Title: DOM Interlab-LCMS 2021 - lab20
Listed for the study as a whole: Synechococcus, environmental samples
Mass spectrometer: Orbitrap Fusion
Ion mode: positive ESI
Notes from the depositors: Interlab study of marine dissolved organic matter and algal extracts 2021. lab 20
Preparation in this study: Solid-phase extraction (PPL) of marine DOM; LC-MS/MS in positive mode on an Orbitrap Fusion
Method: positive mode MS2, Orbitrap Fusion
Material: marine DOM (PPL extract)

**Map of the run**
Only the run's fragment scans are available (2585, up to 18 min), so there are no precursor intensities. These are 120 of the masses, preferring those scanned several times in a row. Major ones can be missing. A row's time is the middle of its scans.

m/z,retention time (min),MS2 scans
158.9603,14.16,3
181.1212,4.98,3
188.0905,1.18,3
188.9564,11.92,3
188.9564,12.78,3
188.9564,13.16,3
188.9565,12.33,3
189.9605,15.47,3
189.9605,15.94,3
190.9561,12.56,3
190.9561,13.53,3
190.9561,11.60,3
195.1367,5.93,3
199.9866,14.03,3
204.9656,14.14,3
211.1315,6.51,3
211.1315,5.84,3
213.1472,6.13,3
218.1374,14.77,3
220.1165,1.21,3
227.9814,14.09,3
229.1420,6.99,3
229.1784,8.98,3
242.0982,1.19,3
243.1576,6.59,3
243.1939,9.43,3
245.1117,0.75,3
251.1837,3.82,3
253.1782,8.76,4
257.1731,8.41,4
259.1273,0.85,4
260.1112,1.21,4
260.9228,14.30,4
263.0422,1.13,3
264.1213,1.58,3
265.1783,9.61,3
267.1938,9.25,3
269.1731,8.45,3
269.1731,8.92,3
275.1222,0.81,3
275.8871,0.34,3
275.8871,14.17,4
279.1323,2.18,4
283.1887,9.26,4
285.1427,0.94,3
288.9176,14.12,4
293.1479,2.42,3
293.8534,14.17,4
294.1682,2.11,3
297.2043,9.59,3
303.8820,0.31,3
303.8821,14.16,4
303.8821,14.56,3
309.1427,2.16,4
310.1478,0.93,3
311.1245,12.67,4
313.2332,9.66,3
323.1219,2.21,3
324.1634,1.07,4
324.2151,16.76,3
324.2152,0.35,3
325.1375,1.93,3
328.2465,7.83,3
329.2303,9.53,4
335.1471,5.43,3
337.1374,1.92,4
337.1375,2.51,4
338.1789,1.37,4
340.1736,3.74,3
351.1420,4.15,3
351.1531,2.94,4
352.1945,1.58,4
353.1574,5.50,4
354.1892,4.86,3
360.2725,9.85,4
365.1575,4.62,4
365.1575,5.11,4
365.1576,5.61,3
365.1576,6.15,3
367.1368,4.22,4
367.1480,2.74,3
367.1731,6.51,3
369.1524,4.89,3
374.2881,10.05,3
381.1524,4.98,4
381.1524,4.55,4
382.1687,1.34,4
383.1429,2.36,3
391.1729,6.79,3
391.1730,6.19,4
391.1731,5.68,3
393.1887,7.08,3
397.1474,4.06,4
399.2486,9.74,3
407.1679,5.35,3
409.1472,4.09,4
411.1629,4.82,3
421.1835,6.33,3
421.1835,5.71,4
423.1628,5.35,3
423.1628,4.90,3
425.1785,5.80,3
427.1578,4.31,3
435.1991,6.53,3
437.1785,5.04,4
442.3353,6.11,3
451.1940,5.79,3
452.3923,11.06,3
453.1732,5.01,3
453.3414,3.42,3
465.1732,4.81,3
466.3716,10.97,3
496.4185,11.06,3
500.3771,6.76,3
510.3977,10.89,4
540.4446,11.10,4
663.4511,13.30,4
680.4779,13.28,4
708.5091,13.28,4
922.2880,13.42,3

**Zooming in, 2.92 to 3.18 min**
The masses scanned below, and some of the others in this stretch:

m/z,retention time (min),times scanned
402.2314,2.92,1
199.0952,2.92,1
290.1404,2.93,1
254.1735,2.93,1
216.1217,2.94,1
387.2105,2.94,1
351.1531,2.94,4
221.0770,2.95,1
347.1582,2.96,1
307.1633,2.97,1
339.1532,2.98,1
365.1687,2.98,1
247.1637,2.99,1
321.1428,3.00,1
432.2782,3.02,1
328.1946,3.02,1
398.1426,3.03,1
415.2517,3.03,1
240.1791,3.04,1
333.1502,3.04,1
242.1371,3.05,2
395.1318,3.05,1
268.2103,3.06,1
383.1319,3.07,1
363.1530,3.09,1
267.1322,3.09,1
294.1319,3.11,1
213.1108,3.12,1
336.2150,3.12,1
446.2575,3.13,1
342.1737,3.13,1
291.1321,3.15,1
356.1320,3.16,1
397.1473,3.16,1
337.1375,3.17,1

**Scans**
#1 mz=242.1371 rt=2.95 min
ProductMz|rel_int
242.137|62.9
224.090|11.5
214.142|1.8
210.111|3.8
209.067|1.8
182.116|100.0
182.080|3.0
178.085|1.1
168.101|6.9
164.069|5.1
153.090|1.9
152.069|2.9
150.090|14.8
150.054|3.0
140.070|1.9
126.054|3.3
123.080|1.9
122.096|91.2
The ion is C12H20NO4+. Likely class: Carboxylic acids and derivatives.
Peaks: 122.096: C8H12N+; 150.090: C9H12NO+ (C3H8O3 lost); 164.069: C9H10NO2+; 168.101: C9H14NO2+ (C3H6O2 lost); 182.116: C10H16NO2+ (C2H4O2 lost); 242.137: C12H20NO4+ precursor

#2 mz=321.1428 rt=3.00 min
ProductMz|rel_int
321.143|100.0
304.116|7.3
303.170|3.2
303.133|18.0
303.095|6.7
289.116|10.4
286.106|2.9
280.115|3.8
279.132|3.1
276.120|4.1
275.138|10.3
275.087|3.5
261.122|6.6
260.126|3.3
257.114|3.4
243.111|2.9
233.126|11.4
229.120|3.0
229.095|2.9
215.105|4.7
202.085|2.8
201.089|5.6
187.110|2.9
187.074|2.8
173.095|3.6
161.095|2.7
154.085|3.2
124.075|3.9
The ion is C16H21N2O5+.
Peaks: 124.075: C7H10NO+; 154.085: C8H12NO2+; 161.095: C11H13O+; 173.095: C12H13O+; 187.074: C12H11O2+; 187.110: C13H15O+; 201.089: C13H13O2+; 202.085: C12H12NO2+; 215.105: C14H15O2+; 229.095: C13H13N2O2+ (C3H8O3 lost); 229.120: C15H17O2+ (CH4N2O3 lost); 233.126: C13H17N2O2+ (C3H4O3 lost); 243.111: C14H15N2O2+ (C2H6O3 lost); 260.126: C15H18NO3+ (CH3NO2 lost); 261.122: C14H17N2O3+ (C2H4O2 lost); 276.120: C15H18NO4+ (CH3NO lost); 279.132: C14H19N2O4+ (C2H2O lost); 280.115: C14H18NO5+ (C2H3N lost); 289.116: C15H17N2O4+ (CH4O lost); 304.116: C16H18NO5+ (NH3 lost); 321.143: C16H21N2O5+ precursor

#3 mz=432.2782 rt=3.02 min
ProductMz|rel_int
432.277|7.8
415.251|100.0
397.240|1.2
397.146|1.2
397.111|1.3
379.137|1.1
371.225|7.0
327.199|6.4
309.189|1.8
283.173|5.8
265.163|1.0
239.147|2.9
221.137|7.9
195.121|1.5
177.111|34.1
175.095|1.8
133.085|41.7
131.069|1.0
[M+NH4]+ of C18H38O10, probably Nonaethylene glycol, OCCOCCOCCOCCOCCOCCOCCOCCOCCO. Likely class: Organooxygen compounds.
Peaks: 133.085: C6H13O3+; 177.111: C8H17O4+; 221.137: C10H21O5+; 283.173: C12H27O7+; 327.199: C14H31O8+; 371.225: C16H35O9+ (C2H7NO lost); 415.251: C18H39O10+ (NH3 lost); 432.277: C18H42NO10+ precursor
Ranked candidates for C18H38O10 [M+NH4]+: Nonaethylene glycol, OCCOCCOCCOCCOCCOCCOCCOCCOCCO, p=89%; not listed, p=11%

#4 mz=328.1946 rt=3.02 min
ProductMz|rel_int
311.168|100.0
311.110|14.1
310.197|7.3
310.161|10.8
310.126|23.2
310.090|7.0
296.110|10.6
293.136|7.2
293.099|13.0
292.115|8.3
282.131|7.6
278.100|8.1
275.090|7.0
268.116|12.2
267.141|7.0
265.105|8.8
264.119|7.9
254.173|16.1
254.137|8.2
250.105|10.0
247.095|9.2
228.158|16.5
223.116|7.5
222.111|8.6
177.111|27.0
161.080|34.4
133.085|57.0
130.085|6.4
Precursor loses NH3 to 311.168. Formula candidates: C13H30NO8+ 0.70. Assuming C13H30NO8+: fragments: 311.168 C13H27O8+, 267.141 C11H23O7+, 228.158 C12H22NO3+, 223.116 C9H19O6+, 177.111 C8H17O4+, 161.080 C7H13O4+, 133.085 C6H13O3+. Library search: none.

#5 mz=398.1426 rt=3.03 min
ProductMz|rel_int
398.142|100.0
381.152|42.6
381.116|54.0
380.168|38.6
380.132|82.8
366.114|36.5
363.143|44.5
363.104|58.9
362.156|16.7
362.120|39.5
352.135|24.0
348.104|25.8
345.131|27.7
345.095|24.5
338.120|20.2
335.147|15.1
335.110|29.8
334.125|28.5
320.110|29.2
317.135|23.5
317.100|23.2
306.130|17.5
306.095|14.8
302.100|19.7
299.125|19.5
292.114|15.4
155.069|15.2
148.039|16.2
Best ion formula, uncertain: C18H24NO9+.
Peaks: 155.069: C8H11O3+; 302.100: C16H16NO5+; 306.095: C15H16NO6+ (C3H8O3 lost); 317.100: C17H17O6+; 320.110: C16H18NO6+ (C2H6O3 lost); 334.125: C17H20NO6+ (CH2O2 + H2O lost); 335.110: C17H19O7+ (CH5NO2 lost); 338.120: C16H20NO7+ (C2H4O2 lost); 345.095: C18H17O7+ (2 H2O + NH3 lost); 348.104: C17H18NO7+; 352.135: C17H22NO7+ (CH2O2 lost); 362.120: C18H20NO7+ (2 H2O lost); 363.104: C18H19O8+ (H2O + NH3 lost); 380.132: C18H22NO8+ (H2O lost); 381.116: C18H21O9+ (NH3 lost); 398.142: C18H24NO9+ precursor

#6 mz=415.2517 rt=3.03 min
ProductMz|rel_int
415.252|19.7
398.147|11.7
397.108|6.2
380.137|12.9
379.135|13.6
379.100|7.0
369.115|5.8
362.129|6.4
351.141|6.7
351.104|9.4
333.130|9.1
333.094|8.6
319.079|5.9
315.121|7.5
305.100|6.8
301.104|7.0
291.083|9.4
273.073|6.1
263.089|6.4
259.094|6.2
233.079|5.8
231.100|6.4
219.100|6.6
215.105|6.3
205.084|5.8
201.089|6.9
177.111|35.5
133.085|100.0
Appears at about the same time as scan 3, and the two masses fit one molecule, C18H38O10, as [M+NH4]+ there and [M+H]+ here. [M+H]+ of C18H38O10, probably Nonaethylene glycol, OCCOCCOCCOCCOCCOCCOCCOCCOCCO. A better scan would help confirm this.
Peaks: 133.085: C6H13O3+; 177.111: C8H17O4+; 201.089: C13H13O2+; 205.084: C12H13O3+; 215.105: C14H15O2+; 219.100: C13H15O3+; 415.252: C18H39O10+ precursor
Ranked candidates for C18H38O10 [M+H]+: Nonaethylene glycol, OCCOCCOCCOCCOCCOCCOCCOCCOCCO, p=77%; not listed, p=23%

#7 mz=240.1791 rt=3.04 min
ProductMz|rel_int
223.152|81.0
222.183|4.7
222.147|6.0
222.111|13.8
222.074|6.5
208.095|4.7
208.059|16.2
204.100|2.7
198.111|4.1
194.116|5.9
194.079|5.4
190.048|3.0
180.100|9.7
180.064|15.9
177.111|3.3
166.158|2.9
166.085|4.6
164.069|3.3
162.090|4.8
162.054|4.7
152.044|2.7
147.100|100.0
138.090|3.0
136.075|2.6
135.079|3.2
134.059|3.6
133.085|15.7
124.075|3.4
[M+NH4]+ of C10H22O5; a weak lead is Tetraglyme, COCCOCCOCCOCCOC or something close to it.
Peaks: 147.100: C7H15O3+; 223.152: C10H23O5+ (NH3 lost)
Ranked candidates for C10H22O5 [M+NH4]+: Tetraglyme, COCCOCCOCCOCCOC, p=13%; not listed, p=87%

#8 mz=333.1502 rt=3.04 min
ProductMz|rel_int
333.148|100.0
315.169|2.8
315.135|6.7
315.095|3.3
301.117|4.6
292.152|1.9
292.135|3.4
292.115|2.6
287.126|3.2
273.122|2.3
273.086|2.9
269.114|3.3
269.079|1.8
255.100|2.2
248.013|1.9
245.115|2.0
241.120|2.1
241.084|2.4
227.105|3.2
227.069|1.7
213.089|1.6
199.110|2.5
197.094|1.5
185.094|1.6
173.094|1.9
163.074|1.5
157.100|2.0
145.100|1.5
The ion is C13H26NaO8+. This ion alone may not settle the call.

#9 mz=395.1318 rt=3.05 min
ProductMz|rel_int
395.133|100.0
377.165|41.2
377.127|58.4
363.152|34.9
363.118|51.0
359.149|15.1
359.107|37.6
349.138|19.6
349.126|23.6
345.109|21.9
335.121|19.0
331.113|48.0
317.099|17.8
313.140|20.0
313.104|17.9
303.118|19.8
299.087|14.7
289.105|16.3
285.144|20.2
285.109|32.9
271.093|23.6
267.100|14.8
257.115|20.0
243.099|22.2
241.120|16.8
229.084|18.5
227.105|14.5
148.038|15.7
Likely formula C19H22O9 ([M+H]+, ion C19H23O9+).

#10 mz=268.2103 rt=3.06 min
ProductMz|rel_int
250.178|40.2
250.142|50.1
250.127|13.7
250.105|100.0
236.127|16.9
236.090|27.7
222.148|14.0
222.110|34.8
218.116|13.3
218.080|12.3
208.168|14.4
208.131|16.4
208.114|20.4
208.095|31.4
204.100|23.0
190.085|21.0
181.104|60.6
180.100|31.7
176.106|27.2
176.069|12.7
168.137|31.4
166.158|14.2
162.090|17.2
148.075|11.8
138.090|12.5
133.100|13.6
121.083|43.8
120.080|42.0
No confident formula. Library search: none.

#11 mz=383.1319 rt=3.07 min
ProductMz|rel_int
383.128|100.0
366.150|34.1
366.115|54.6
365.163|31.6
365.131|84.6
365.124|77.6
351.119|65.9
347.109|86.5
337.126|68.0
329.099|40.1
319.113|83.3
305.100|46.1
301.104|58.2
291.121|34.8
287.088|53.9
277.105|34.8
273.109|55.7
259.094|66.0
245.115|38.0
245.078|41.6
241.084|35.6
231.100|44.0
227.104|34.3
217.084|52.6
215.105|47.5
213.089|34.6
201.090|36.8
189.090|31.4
Likely formula C18H22O9 ([M+H]+, ion C18H23O9+).
Peaks: 189.090: C12H13O2+; 201.090: C13H13O2+; 213.089: C14H13O2+; 215.105: C14H15O2+; 217.084: C13H13O3+; 227.104: C15H15O2+; 231.100: C14H15O3+; 241.084: C15H13O3+; 245.078: C14H13O4+; 245.115: C15H17O3+; 259.094: C15H15O4+; 273.109: C16H17O4+; 277.105: C15H17O5+; 287.088: C16H15O5+; 291.121: C16H19O5+ (C2H4O4 lost); 301.104: C17H17O5+; 305.100: C16H17O6+ (C2H6O3 lost); 329.099: C18H17O6+ (3 H2O lost); 337.126: C17H21O7+ (CH2O2 lost); 383.128: C18H23O9+ precursor

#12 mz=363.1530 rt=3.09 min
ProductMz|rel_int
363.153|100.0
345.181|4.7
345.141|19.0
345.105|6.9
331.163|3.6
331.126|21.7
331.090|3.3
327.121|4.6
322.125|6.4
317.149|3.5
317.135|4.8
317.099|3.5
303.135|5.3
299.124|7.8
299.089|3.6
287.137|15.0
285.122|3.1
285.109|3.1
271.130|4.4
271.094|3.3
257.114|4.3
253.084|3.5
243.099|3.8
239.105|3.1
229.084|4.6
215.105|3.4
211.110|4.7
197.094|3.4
Likely formula C18H22N2O6 ([M+H]+, ion C18H23N2O6+).
Peaks: 197.094: C14H13O+; 211.110: C15H15O+; 215.105: C14H15O2+; 229.084: C14H13O3+; 239.105: C16H15O2+; 243.099: C15H15O3+; 253.084: C16H13O3+; 271.094: C16H15O4+ (C2H8N2O2 lost); 271.130: C17H19O3+ (CH4N2O3 lost); 285.109: C17H17O4+ (CH6N2O2 lost); 285.122: C16H17N2O3+ (C2H6O3 lost); 287.137: C16H19N2O3+ (C2H4O3 lost); 299.089: C17H15O5+; 317.099: C17H17O6+ (CH6N2 lost); 331.126: C17H19N2O5+ (CH4O lost); 345.141: C18H21N2O5+ (H2O lost); 363.153: C18H23N2O6+ precursor
Ranked candidates for C18H22N2O6 [M+H]+: COC(=O)C1C(c2ccc(OC)c(OC)c2)c2c([nH][nH]c2=O)CC1(C)O, p=20%; COC(=O)C=C(Nc1ccc(N2CCCC(C(=O)O)C2)cc1)C(=O)OC, p=3%; not listed, p=77%

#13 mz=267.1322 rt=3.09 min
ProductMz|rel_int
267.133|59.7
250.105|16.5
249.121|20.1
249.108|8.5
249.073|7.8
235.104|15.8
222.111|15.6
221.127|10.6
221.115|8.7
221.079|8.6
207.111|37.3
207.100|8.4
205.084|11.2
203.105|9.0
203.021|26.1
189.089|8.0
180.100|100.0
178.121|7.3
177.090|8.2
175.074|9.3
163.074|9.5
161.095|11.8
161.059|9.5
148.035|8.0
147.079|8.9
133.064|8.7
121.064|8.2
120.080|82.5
Likely formula C13H18N2O4 ([M+H]+, ion C13H19N2O4+).
Peaks: 120.080: C8H10N+; 121.064: C8H9O+; 133.064: C9H9O+; 147.079: C10H11O+; 161.059: C10H9O2+; 161.095: C11H13O+; 163.074: C10H11O2+; 175.074: C11H11O2+ (C2H8N2O2 lost); 177.090: C11H13O2+ (C2H6N2O2 lost); 178.121: C11H16NO+ (C2H3NO3 lost); 180.100: C10H14NO2+ (C3H5NO2 lost); 189.089: C12H13O2+ (CH6N2O2 lost); 205.084: C12H13O3+ (CH6N2O lost); 207.100: C12H15O3+ (CH4N2O lost); 207.111: C11H15N2O2+ (C2H4O2 lost); 221.079: C12H13O4+ (CH6N2 lost); 221.127: C12H17N2O2+ (CH2O2 lost); 222.111: C12H16NO3+ (CH3NO lost); 249.121: C13H17N2O3+ (H2O lost); 250.105: C13H16NO4+ (NH3 lost); 267.133: C13H19N2O4+ precursor

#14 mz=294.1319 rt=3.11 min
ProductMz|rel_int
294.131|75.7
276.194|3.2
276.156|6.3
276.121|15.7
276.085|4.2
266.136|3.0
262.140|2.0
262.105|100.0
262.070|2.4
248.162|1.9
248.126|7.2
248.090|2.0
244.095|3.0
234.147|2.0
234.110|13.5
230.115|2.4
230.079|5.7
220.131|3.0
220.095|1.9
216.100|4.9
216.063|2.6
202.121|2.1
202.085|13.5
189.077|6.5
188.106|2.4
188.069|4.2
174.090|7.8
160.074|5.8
Likely formula C15H19NO5 ([M+H]+, ion C15H20NO5+).
Peaks: 160.074: C10H10NO+; 174.090: C11H12NO+; 188.069: C11H10NO2+; 202.085: C12H12NO2+ (C3H8O3 lost); 216.100: C13H14NO2+ (C2H6O3 lost); 230.079: C13H12NO3+; 234.110: C13H16NO3+ (C2H4O2 lost); 248.126: C14H18NO3+ (CH2O2 lost); 262.105: C14H16NO4+ (CH4O lost); 276.121: C15H18NO4+ (H2O lost); 294.131: C15H20NO5+ precursor

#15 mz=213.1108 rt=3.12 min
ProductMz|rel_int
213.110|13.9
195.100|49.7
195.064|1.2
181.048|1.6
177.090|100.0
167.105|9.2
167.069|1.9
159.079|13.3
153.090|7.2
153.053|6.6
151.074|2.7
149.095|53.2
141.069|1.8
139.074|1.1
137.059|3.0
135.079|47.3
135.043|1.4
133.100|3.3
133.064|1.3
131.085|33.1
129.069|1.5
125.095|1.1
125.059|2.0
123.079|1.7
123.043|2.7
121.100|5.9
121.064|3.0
The ion is C11H17O4+.
Peaks: 121.100: C9H13+ (C2H4O4 lost); 131.085: C10H11+; 135.079: C9H11O+ (C2H6O3 lost); 149.095: C10H13O+ (CH2O2 + H2O lost); 153.053: C8H9O3+ (C3H8O lost); 153.090: C9H13O2+ (C2H4O2 lost); 159.079: C11H11O+ (3 H2O lost); 167.105: C10H15O2+ (CH2O2 lost); 177.090: C11H13O2+ (2 H2O lost); 195.100: C11H15O3+ (H2O lost); 213.110: C11H17O4+ precursor

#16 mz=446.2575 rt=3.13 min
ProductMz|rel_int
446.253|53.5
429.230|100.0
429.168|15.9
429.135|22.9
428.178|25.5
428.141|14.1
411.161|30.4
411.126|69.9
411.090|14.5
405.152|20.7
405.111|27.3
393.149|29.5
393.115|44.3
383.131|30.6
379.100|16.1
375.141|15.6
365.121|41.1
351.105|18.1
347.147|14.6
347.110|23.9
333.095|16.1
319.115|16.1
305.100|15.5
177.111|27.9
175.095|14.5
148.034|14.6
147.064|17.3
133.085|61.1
Precursor loses NH3 to 429.230. By mass alone: 147.064 C6H11O4+, 133.085 C6H13O3+. Often a marker: 133.085 (polyethylene glycol unit); isomers are possible. No confident formula. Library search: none.

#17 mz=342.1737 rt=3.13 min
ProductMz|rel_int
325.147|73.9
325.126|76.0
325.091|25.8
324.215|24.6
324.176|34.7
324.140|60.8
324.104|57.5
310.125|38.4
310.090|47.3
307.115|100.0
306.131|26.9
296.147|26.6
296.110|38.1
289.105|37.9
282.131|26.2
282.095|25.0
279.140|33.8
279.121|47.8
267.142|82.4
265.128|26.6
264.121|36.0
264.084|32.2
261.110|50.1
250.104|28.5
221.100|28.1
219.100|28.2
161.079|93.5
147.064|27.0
Precursor loses NH3 to 325.147, C2H5NO2 to 267.142. By mass alone: 161.079 C7H13O4+, 147.064 C6H11O4+. No confident formula. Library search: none.

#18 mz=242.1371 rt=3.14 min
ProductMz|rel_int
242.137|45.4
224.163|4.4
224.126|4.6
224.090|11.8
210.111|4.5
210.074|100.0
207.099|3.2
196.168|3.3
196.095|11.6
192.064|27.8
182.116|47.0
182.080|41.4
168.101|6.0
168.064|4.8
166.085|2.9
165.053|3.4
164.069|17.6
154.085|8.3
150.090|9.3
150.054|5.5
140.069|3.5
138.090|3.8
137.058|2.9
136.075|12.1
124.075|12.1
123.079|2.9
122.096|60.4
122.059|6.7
Likely formula C12H19NO4 ([M+H]+, ion C12H20NO4+).
Peaks: 122.059: C7H8NO+; 122.096: C8H12N+; 124.075: C7H10NO+; 136.075: C8H10NO+; 150.090: C9H12NO+ (C3H8O3 lost); 154.085: C8H12NO2+ (C4H8O2 lost); 164.069: C9H10NO2+; 168.064: C8H10NO3+ (C4H10O lost); 168.101: C9H14NO2+ (C3H6O2 lost); 182.080: C9H12NO3+ (C3H8O lost); 182.116: C10H16NO2+ (C2H4O2 lost); 196.095: C10H14NO3+ (C2H6O lost); 210.111: C11H16NO3+ (CH4O lost); 224.126: C12H18NO3+ (H2O lost); 242.137: C12H20NO4+ precursor

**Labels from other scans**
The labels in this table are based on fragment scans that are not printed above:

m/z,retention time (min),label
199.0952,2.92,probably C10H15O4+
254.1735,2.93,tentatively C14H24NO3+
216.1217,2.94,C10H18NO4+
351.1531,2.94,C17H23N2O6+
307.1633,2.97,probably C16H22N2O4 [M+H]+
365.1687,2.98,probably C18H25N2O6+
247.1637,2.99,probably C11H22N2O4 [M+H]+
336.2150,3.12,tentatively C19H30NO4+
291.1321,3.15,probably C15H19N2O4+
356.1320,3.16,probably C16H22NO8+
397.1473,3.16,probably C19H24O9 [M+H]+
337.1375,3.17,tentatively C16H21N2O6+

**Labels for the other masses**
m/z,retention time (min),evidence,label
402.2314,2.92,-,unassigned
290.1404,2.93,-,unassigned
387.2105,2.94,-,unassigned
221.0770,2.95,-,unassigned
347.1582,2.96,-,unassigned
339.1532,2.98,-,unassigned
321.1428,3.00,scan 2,C16H21N2O5+
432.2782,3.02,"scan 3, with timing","probably [M+NH4]+ of the molecule that gives 415.2517 (likely Nonaethylene glycol), usually a lab contaminant"
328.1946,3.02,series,"probably an ethoxylated polymer, in a series with steps of C2H4O"
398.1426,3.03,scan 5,tentatively C18H24NO9+
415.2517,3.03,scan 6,"likely Nonaethylene glycol, C18H38O10 [M+H]+, usually a lab contaminant"
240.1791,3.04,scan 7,"tentatively Tetraglyme or an isomer, C10H22O5 [M+NH4]+, usually a lab contaminant"
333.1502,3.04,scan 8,probably C13H26NaO8+
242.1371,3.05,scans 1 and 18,probably C12H19NO4 [M+H]+
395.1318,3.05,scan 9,probably C19H22O9 [M+H]+
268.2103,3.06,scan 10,unassigned
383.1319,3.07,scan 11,probably C18H22O9 [M+H]+
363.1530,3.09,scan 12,probably C18H22N2O6 [M+H]+
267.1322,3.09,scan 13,probably C13H18N2O4 [M+H]+
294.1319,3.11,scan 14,probably C15H19NO5 [M+H]+
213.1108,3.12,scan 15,C11H17O4+
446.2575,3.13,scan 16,unassigned
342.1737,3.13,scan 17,unassigned

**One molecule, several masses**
- At 3.03 min, 2 masses probably come from one molecule, likely Nonaethylene glycol (C18H38O10), usually a lab contaminant: 415.2517 [M+H]+ and 432.2782 [M+NH4]+.